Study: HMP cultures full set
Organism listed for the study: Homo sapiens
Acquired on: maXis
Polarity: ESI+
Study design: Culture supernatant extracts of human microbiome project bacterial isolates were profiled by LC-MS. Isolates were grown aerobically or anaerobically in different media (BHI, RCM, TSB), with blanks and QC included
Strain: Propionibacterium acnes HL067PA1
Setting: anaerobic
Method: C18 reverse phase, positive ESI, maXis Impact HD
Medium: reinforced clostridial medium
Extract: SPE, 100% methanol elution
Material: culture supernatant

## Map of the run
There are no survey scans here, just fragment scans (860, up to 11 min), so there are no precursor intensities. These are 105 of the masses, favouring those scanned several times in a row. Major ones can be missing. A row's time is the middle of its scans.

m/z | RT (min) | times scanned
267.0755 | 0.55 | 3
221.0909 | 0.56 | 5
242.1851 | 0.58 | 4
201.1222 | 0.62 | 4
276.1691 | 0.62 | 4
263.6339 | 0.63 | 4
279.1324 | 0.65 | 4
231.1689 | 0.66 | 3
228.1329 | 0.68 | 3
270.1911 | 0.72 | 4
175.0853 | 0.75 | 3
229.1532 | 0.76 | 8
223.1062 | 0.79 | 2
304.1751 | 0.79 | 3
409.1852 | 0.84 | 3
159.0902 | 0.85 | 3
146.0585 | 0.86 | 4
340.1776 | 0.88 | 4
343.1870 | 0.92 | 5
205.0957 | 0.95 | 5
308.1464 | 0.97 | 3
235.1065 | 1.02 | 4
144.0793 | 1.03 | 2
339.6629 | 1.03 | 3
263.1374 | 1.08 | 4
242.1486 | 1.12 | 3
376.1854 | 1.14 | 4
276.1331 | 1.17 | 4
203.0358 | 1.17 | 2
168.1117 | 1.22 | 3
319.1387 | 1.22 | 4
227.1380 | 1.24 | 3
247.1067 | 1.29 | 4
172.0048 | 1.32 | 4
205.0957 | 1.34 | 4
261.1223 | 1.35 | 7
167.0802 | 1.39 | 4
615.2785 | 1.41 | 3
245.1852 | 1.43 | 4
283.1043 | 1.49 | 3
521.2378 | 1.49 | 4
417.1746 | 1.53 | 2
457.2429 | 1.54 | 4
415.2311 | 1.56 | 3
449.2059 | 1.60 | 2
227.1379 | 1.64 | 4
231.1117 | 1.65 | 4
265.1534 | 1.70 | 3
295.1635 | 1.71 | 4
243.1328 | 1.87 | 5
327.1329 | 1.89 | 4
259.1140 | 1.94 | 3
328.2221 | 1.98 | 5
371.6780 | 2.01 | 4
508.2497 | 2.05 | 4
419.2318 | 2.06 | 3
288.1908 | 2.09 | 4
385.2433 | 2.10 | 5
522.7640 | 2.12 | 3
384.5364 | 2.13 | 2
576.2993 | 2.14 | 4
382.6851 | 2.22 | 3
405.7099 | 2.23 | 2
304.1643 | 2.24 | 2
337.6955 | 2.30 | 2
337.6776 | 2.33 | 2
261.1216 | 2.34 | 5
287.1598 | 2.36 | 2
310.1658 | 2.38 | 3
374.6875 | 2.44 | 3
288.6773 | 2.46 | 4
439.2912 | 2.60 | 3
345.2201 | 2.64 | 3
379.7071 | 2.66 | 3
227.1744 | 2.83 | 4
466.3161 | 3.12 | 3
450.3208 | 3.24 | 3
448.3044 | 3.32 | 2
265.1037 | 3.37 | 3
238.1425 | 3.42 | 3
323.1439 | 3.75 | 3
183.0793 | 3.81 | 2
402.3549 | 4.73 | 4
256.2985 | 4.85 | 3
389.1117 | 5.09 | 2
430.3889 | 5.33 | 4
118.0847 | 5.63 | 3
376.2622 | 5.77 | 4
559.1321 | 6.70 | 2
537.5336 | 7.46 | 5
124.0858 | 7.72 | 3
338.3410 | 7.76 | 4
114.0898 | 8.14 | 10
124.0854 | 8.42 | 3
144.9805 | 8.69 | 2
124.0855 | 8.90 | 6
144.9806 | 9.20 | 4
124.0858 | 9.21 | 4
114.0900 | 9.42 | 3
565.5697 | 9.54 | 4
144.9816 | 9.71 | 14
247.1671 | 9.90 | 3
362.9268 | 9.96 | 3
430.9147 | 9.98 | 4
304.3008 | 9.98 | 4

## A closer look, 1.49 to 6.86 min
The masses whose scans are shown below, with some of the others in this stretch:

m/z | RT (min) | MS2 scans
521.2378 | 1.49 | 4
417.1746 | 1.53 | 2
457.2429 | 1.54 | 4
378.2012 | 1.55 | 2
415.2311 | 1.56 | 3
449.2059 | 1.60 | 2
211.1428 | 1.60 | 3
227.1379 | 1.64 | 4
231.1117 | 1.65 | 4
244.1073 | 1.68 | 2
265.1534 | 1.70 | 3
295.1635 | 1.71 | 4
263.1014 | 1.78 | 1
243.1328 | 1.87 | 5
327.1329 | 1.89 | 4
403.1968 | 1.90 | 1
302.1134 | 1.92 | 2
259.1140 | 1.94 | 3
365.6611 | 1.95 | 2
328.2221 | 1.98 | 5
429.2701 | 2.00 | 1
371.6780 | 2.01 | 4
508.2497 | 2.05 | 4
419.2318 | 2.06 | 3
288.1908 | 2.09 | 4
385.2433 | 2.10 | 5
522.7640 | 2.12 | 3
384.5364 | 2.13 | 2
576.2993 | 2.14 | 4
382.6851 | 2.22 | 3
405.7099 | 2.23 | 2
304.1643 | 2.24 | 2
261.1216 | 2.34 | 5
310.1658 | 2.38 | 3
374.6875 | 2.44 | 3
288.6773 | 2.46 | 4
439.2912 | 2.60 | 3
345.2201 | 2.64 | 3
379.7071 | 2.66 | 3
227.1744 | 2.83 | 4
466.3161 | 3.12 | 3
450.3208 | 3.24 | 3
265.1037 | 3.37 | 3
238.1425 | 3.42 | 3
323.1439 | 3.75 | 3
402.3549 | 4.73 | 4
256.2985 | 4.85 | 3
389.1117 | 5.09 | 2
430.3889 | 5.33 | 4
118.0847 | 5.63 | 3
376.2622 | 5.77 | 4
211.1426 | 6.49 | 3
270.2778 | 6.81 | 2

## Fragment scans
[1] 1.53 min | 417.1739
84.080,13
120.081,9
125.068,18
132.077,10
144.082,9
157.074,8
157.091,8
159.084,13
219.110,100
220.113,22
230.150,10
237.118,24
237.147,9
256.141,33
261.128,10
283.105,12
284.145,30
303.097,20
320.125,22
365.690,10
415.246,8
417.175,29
Tentatively O=C(O)CC(NC(=O)C(Cc1c[nH]c2ccccc12)NC(=O)C1CCCN1)C(=O)O or a related isomer (C20H24N4O6, [M+H]+). This scan alone may not settle the call.
Annotated peaks:
417.175 = precursor
303.097 = C15H15N2O5+
284.145 = C12H20N4O4+•
283.105 = C16H15N2O3+
256.141 = C12H20N2O4+•
237.147 = C14H21O3+
237.118 = C7H17N4O5+
230.150 = C10H20N3O3+
157.074 = C10H9N2+
132.077 = C4H10N3O2+
84.080 = C5H10N+

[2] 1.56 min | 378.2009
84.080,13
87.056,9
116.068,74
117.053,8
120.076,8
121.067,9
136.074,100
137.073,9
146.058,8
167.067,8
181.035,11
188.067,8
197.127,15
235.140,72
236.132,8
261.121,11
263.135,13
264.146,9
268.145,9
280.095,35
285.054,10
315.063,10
C19H28N3O5+; most likely C19H27N3O5 as [M+H]+. No structure assigned.
Annotated peaks:
268.145 = C16H18N3O+
261.121 = C14H17N2O3+
197.127 = C10H17N2O2+
181.035 = C8H7NO4+•
167.067 = C4H11N2O5+
136.074 = C8H10NO+
87.056 = C3H7N2O+
84.080 = C5H10N+

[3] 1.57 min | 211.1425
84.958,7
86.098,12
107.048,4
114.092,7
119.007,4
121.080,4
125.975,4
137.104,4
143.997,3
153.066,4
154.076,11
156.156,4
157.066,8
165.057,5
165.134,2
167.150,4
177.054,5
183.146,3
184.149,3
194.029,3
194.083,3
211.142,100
Ion formula C11H19N2O2+; adduct and structure open. This scan alone may not settle the call.

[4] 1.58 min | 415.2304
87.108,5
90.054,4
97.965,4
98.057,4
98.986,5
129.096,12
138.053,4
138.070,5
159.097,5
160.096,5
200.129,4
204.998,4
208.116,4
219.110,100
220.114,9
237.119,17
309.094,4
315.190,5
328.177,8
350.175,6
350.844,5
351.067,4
Tentative composition C20H32N4NaO4+. Another ion of the same compound would help confirm this.
Annotated peaks:
237.119 = C10H18N2NaO3+
200.129 = C10H18NO3+
160.096 = C7H14NO3+
98.057 = C3H9NNaO+
90.054 = C3H8NO2+

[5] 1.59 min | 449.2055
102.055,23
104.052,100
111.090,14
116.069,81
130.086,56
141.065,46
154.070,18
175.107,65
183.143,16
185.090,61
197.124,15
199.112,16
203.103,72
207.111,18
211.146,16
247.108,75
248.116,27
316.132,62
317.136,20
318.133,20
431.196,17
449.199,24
[M+H]+ of C18H32N4O7S; probably CSCCC(NC(=O)C(NC(=O)C(N)C(C)O)C(C)O)C(=O)N1CCCC1C(=O)O or a near isomer.
Annotated peaks:
431.196 = C18H31N4O6S+
316.132 = C13H22N3O4S+
211.146 = C16H19+
207.111 = C11H15N2O2+
203.103 = C8H15N2O4+
199.112 = C14H15O+
197.124 = C5H17N4O4+
185.090 = C8H13N2O3+
175.107 = C7H15N2O3+
154.070 = C4H12NO5+
141.065 = C6H9N2O2+
130.086 = C6H12NO2+
104.052 = C4H10NS+
102.055 = C4H8NO2+

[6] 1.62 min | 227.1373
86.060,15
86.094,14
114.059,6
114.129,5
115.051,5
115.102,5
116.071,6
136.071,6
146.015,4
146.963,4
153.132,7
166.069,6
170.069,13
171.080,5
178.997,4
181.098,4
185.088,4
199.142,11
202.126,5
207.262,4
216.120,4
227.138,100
Ion formula C11H19N2O3+; adduct and structure open. This scan alone may not settle the call.

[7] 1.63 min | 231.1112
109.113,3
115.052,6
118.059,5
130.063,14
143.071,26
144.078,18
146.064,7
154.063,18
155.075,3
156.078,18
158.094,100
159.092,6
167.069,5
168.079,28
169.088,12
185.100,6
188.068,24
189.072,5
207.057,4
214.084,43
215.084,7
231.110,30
Tentative composition C13H15N2O2+. This scan alone may not settle the call. Much of the strong signal is not assigned to this ion.

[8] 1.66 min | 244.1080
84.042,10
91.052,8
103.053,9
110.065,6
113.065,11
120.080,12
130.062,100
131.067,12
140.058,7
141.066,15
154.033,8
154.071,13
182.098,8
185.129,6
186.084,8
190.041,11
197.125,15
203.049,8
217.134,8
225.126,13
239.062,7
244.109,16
C13H14N3O2+; most likely C13H13N3O2 as [M+H]+. No structure assigned.

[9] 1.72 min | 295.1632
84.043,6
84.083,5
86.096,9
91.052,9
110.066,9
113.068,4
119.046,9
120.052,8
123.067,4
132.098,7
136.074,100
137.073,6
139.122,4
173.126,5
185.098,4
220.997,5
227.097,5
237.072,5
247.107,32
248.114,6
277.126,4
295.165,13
Tentatively H-Tyr-Leu-OH, CC(C)CC(NC(=O)C(N)Cc1ccc(O)cc1)C(=O)O or a related isomer (C15H22N2O4, [M+H]+).
Annotated peaks:
295.165 = precursor
247.107 = C13H15N2O3+
139.122 = C8H15N2+
119.046 = C3H7N2O3+
86.096 = C5H12N+
84.043 = C4H6NO+
Possible structures for C15H22N2O4 [M+H]+ (probability):
H-Tyr-Leu-OH, CC(C)CC(NC(=O)C(N)Cc1ccc(O)cc1)C(=O)O: 14%
H-Tyr-Ile-OH, CCC(C)C(NC(=O)C(N)Cc1ccc(O)cc1)C(=O)O: 4%
something else: 82%

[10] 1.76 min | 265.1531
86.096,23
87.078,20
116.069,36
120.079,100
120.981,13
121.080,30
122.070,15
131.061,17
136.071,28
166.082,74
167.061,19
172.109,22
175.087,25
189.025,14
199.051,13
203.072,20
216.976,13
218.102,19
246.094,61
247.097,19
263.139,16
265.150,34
Ion formula C14H21N2O3+; adduct and structure open. This scan alone may not settle the call. Much of the strong signal is not assigned to this ion.

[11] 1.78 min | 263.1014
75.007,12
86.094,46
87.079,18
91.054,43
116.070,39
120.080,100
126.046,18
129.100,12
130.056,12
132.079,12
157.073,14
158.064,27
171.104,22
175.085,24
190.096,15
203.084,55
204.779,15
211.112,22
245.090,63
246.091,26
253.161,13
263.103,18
C13H15N2O4+; most likely C13H14N2O4 as [M+H]+. No structure assigned. This scan alone may not settle the call.
Annotated peaks:
263.103 = precursor
245.090 = C13H13N2O3+
175.085 = C10H11N2O+
171.104 = C12H13N+•
126.046 = C10H6+•
116.070 = C5H10NO2+
91.054 = C7H7+
87.079 = C5H11O+
75.007 = C2H3O3+
Possible structures for C13H14N2O4 [M+H]+ (probability):
O=C(O)CC1NC(=O)C(Cc2ccccc2)NC1=O: 12%
CC1(c2ccccc2)NC(=O)N(CCC(=O)O)C1=O: 3%
something else: 85%

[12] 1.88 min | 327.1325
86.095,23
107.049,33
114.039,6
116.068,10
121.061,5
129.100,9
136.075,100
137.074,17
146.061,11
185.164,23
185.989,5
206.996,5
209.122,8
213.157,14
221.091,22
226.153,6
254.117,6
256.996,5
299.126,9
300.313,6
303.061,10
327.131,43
[M+H]+ of C18H18N2O4; probably O=C1NC(Cc2ccc(O)cc2)C(=O)NC1Cc1ccc(O)cc1 or a near isomer. Likely class: Carboxylic acids and derivatives.
Annotated peaks:
327.131 = precursor
254.117 = C16H16NO2+
221.091 = C11H13N2O3+
146.061 = C9H8NO+
136.075 = C8H10NO+
121.061 = C3H9N2O3+
107.049 = C7H7O+
86.095 = C5H12N+

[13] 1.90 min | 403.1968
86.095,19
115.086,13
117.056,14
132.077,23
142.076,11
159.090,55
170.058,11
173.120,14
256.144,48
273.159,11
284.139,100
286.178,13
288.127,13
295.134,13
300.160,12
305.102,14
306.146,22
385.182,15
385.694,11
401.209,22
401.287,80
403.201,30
C20H27N4O5+; most likely C20H26N4O5 as [M+H]+. No structure assigned.
Annotated peaks:
305.102 = C17H13N4O2+
300.160 = C18H22NO3+
288.127 = C19H16N2O+•
284.139 = C16H18N3O2+
273.159 = C16H21N2O2+
256.144 = C15H18N3O+
173.120 = C12H15N+•
159.090 = C10H11N2+
132.077 = C4H10N3O2+
117.056 = C8H7N+•
115.086 = C5H11N2O+
Possible structures for C20H26N4O5 [M+H]+ (probability):
CC(O)C(NC(=O)C(Cc1c[nH]c2ccccc12)NC(=O)C1CCCN1)C(=O)O: 38%
CC(O)C(NC(=O)C1CCCN1C(=O)C(N)Cc1c[nH]c2ccccc12)C(=O)O: 21%
COC(=O)C(C)NC(=O)C(C)NC(=O)C(Cc1c[nH]c2ccccc12)NC(C)=O: 3%
something else: 38%

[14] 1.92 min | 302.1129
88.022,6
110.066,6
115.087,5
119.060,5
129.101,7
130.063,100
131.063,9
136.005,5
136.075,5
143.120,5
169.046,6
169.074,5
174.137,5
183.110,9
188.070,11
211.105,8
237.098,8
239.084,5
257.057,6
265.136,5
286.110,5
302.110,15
C15H16N3O4+; most likely C15H15N3O4 as [M+H]+. No structure assigned. This scan alone may not settle the call.
Annotated peaks:
302.110 = precursor
257.057 = C13H9N2O4+
188.070 = C11H10NO2+
136.075 = C8H10NO+
119.060 = C7H7N2+
115.087 = C5H11N2O+

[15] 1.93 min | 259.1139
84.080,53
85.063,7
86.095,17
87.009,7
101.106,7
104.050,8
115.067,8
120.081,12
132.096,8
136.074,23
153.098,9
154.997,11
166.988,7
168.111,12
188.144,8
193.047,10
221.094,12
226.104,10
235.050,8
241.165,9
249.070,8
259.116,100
By mass alone: 101.106 C5H13N2+, 87.009 C3H3O3+.

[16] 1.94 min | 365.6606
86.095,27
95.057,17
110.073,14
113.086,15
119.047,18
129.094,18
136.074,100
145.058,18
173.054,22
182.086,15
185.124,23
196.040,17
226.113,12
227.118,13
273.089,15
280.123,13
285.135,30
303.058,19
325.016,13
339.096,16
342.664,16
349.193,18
By mass alone: 86.095 C5H12N+.

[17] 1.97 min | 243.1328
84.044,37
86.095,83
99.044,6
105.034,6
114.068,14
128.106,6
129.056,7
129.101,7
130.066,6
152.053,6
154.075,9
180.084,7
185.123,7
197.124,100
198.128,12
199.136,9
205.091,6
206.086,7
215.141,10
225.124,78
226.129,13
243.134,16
C11H19N2O4+; most likely C11H18N2O4 as [M+H]+. No structure assigned. This scan alone may not settle the call.
Annotated peaks:
243.134 = precursor
225.124 = C11H17N2O3+
129.101 = C6H13N2O+
128.106 = C7H14NO+
105.034 = C7H5O+
99.044 = C5H7O2+
86.095 = C5H12N+
84.044 = C4H6NO+

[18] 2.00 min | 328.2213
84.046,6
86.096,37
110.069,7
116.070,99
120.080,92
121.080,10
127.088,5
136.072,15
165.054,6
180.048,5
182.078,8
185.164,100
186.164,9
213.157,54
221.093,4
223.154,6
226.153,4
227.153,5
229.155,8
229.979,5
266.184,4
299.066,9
C16H30N3O4+; most likely C16H29N3O4 as [M+H]+. No structure assigned. Likely class: Carboxylic acids and derivatives.
Annotated peaks:
266.184 = C14H24N3O2+
229.155 = C11H21N2O3+
227.153 = C15H19N2+
226.153 = C11H20N3O2+
185.164 = C10H21N2O+
165.054 = C9H9O3+
136.072 = C3H10N3O3+
116.070 = C5H10NO2+
86.096 = C5H12N+
Possible structures for C16H29N3O4 [M+H]+ (probability):
Val-Leu-Pro, CC(C)CC(NC(=O)C(N)C(C)C)C(=O)N1CCCC1C(=O)O: 29%
Val-Ile-Pro, CCC(C)C(NC(=O)C(N)C(C)C)C(=O)N1CCCC1C(=O)O: 14%
Ile-Val-Pro, CCC(C)C(N)C(=O)NC(C(=O)N1CCCC1C(=O)O)C(C)C: 6%
Leu-Val-Pro, CC(C)CC(N)C(=O)NC(C(=O)N1CCCC1C(=O)O)C(C)C: 5%
something else: 46%

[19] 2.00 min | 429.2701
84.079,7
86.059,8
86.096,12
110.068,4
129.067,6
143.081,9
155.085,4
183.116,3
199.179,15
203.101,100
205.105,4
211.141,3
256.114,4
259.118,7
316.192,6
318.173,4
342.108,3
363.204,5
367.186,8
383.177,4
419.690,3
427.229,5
Tentative composition C20H37N4O6+.
Annotated peaks:
363.204 = C18H27N4O4+
316.192 = C19H26NO3+
259.118 = C12H19O6+
203.101 = C8H15N2O4+
199.179 = C11H23N2O+
143.081 = C6H11N2O2+
86.096 = C5H12N+
86.059 = C4H8NO+

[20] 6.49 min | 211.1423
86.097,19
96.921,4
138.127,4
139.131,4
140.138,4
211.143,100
Tentative composition C11H19N2O2+. This scan alone may not settle the call.
Annotated peaks:
211.143 = precursor
138.127 = C9H16N+
86.097 = C5H12N+

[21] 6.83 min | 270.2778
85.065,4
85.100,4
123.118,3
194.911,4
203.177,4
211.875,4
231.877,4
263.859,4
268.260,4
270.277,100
Ion formula C17H36NO+; adduct and structure open. This scan alone may not settle the call.

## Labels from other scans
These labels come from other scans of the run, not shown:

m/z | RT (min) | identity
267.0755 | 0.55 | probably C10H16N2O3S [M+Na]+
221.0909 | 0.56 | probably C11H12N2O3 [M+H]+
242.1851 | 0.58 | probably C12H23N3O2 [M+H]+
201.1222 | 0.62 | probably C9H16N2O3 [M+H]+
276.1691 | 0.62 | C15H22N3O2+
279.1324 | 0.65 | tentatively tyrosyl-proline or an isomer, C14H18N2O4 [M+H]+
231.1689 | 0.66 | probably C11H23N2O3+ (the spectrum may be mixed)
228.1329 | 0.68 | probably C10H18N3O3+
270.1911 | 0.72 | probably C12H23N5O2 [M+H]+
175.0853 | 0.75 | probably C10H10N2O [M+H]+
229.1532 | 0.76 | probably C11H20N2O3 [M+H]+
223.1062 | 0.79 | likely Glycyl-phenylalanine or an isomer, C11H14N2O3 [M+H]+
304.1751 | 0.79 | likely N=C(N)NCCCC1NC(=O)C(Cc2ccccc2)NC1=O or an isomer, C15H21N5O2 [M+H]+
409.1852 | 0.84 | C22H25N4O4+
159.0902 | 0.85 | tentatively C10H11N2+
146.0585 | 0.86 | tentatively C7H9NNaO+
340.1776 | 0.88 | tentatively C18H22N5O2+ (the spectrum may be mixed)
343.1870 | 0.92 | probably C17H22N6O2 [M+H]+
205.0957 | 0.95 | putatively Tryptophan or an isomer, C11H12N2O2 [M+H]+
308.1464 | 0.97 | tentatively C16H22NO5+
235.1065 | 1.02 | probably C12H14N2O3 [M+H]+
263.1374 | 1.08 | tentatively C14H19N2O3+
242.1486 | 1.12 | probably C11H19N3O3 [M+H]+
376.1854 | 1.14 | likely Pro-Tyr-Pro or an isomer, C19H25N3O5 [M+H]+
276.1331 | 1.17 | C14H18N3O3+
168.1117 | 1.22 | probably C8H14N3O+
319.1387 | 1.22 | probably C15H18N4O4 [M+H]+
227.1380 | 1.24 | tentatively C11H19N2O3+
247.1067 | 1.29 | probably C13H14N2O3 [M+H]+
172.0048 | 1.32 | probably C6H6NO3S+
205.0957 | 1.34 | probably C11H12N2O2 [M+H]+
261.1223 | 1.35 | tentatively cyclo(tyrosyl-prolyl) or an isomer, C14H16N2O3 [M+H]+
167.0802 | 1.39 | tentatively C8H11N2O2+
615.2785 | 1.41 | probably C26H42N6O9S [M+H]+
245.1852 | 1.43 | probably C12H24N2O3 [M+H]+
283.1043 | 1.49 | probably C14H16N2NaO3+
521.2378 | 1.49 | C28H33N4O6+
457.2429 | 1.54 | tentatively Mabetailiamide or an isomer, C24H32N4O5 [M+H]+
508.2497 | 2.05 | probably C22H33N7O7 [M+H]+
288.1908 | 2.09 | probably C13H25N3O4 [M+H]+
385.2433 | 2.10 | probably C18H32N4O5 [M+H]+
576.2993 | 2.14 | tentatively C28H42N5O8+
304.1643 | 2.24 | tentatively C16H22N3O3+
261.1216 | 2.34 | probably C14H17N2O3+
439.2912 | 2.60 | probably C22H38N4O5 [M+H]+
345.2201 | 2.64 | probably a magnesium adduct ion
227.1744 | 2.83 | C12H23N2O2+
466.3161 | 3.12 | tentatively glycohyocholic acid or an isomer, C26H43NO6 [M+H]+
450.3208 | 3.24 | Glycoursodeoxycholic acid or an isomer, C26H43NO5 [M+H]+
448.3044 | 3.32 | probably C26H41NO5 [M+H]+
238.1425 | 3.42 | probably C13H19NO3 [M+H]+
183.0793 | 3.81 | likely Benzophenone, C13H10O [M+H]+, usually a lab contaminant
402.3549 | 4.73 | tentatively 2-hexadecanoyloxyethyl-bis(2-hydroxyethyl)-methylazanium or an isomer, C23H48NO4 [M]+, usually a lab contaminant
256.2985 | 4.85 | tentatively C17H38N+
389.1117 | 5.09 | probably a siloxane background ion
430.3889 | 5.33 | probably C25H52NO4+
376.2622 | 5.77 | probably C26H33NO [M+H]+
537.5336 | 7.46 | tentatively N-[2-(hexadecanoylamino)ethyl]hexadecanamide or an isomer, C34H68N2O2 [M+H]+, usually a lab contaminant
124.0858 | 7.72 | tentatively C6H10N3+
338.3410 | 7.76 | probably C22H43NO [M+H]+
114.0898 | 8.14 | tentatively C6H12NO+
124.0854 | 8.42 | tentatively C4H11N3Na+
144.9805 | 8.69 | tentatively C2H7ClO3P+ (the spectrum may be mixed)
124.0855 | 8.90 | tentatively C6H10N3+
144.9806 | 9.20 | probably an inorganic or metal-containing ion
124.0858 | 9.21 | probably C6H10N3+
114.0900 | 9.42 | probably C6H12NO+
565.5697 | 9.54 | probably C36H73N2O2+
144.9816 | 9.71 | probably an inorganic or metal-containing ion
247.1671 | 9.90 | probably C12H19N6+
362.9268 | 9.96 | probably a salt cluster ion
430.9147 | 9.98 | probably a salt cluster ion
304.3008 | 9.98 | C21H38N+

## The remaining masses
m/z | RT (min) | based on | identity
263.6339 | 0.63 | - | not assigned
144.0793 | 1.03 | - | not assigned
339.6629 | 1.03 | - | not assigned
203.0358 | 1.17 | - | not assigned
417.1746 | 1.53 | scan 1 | tentatively O=C(O)CC(NC(=O)C(Cc1c[nH]c2ccccc12)NC(=O)C1CCCN1)C(=O)O or an isomer, C20H24N4O6 [M+H]+
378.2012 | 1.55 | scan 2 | probably C19H27N3O5 [M+H]+
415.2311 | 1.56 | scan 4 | tentatively C20H32N4NaO4+
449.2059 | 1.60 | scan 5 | likely CSCCC(NC(=O)C(NC(=O)C(N)C(C)O)C(C)O)C(=O)N1CCCC1C(=O)O or an isomer, C18H32N4O7S [M+H]+
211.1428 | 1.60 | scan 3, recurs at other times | probably C11H19N2O2+ (perhaps background, or a peak's tail)
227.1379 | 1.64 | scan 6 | probably C11H19N2O3+
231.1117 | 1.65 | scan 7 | tentatively C13H15N2O2+ (the spectrum may be mixed)
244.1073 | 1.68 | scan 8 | probably C13H13N3O2 [M+H]+
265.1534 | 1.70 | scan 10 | probably C14H21N2O3+ (the spectrum may be mixed)
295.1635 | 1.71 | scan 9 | tentatively H-Tyr-Leu-OH or an isomer, C15H22N2O4 [M+H]+
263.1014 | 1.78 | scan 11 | probably C13H14N2O4 [M+H]+
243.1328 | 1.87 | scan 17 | probably C11H18N2O4 [M+H]+
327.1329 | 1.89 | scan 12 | likely O=C1NC(Cc2ccc(O)cc2)C(=O)NC1Cc1ccc(O)cc1 or an isomer, C18H18N2O4 [M+H]+
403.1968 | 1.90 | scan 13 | probably C20H26N4O5 [M+H]+
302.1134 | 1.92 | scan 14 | probably C15H15N3O4 [M+H]+
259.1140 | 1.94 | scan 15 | not assigned
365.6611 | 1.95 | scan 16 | not assigned
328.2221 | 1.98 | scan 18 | probably C16H29N3O4 [M+H]+
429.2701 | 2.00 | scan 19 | tentatively C20H37N4O6+
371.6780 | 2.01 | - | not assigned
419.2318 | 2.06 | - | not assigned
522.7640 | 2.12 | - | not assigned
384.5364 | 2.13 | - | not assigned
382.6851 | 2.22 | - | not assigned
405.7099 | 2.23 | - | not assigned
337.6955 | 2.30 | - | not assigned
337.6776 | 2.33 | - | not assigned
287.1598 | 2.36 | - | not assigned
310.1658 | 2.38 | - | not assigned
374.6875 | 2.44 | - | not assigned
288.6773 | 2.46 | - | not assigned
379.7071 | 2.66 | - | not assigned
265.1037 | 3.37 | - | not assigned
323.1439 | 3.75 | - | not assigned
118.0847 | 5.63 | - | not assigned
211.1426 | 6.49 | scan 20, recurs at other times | tentatively C11H19N2O2+ (perhaps background, or a peak's tail)
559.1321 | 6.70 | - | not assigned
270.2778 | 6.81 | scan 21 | probably C17H36NO+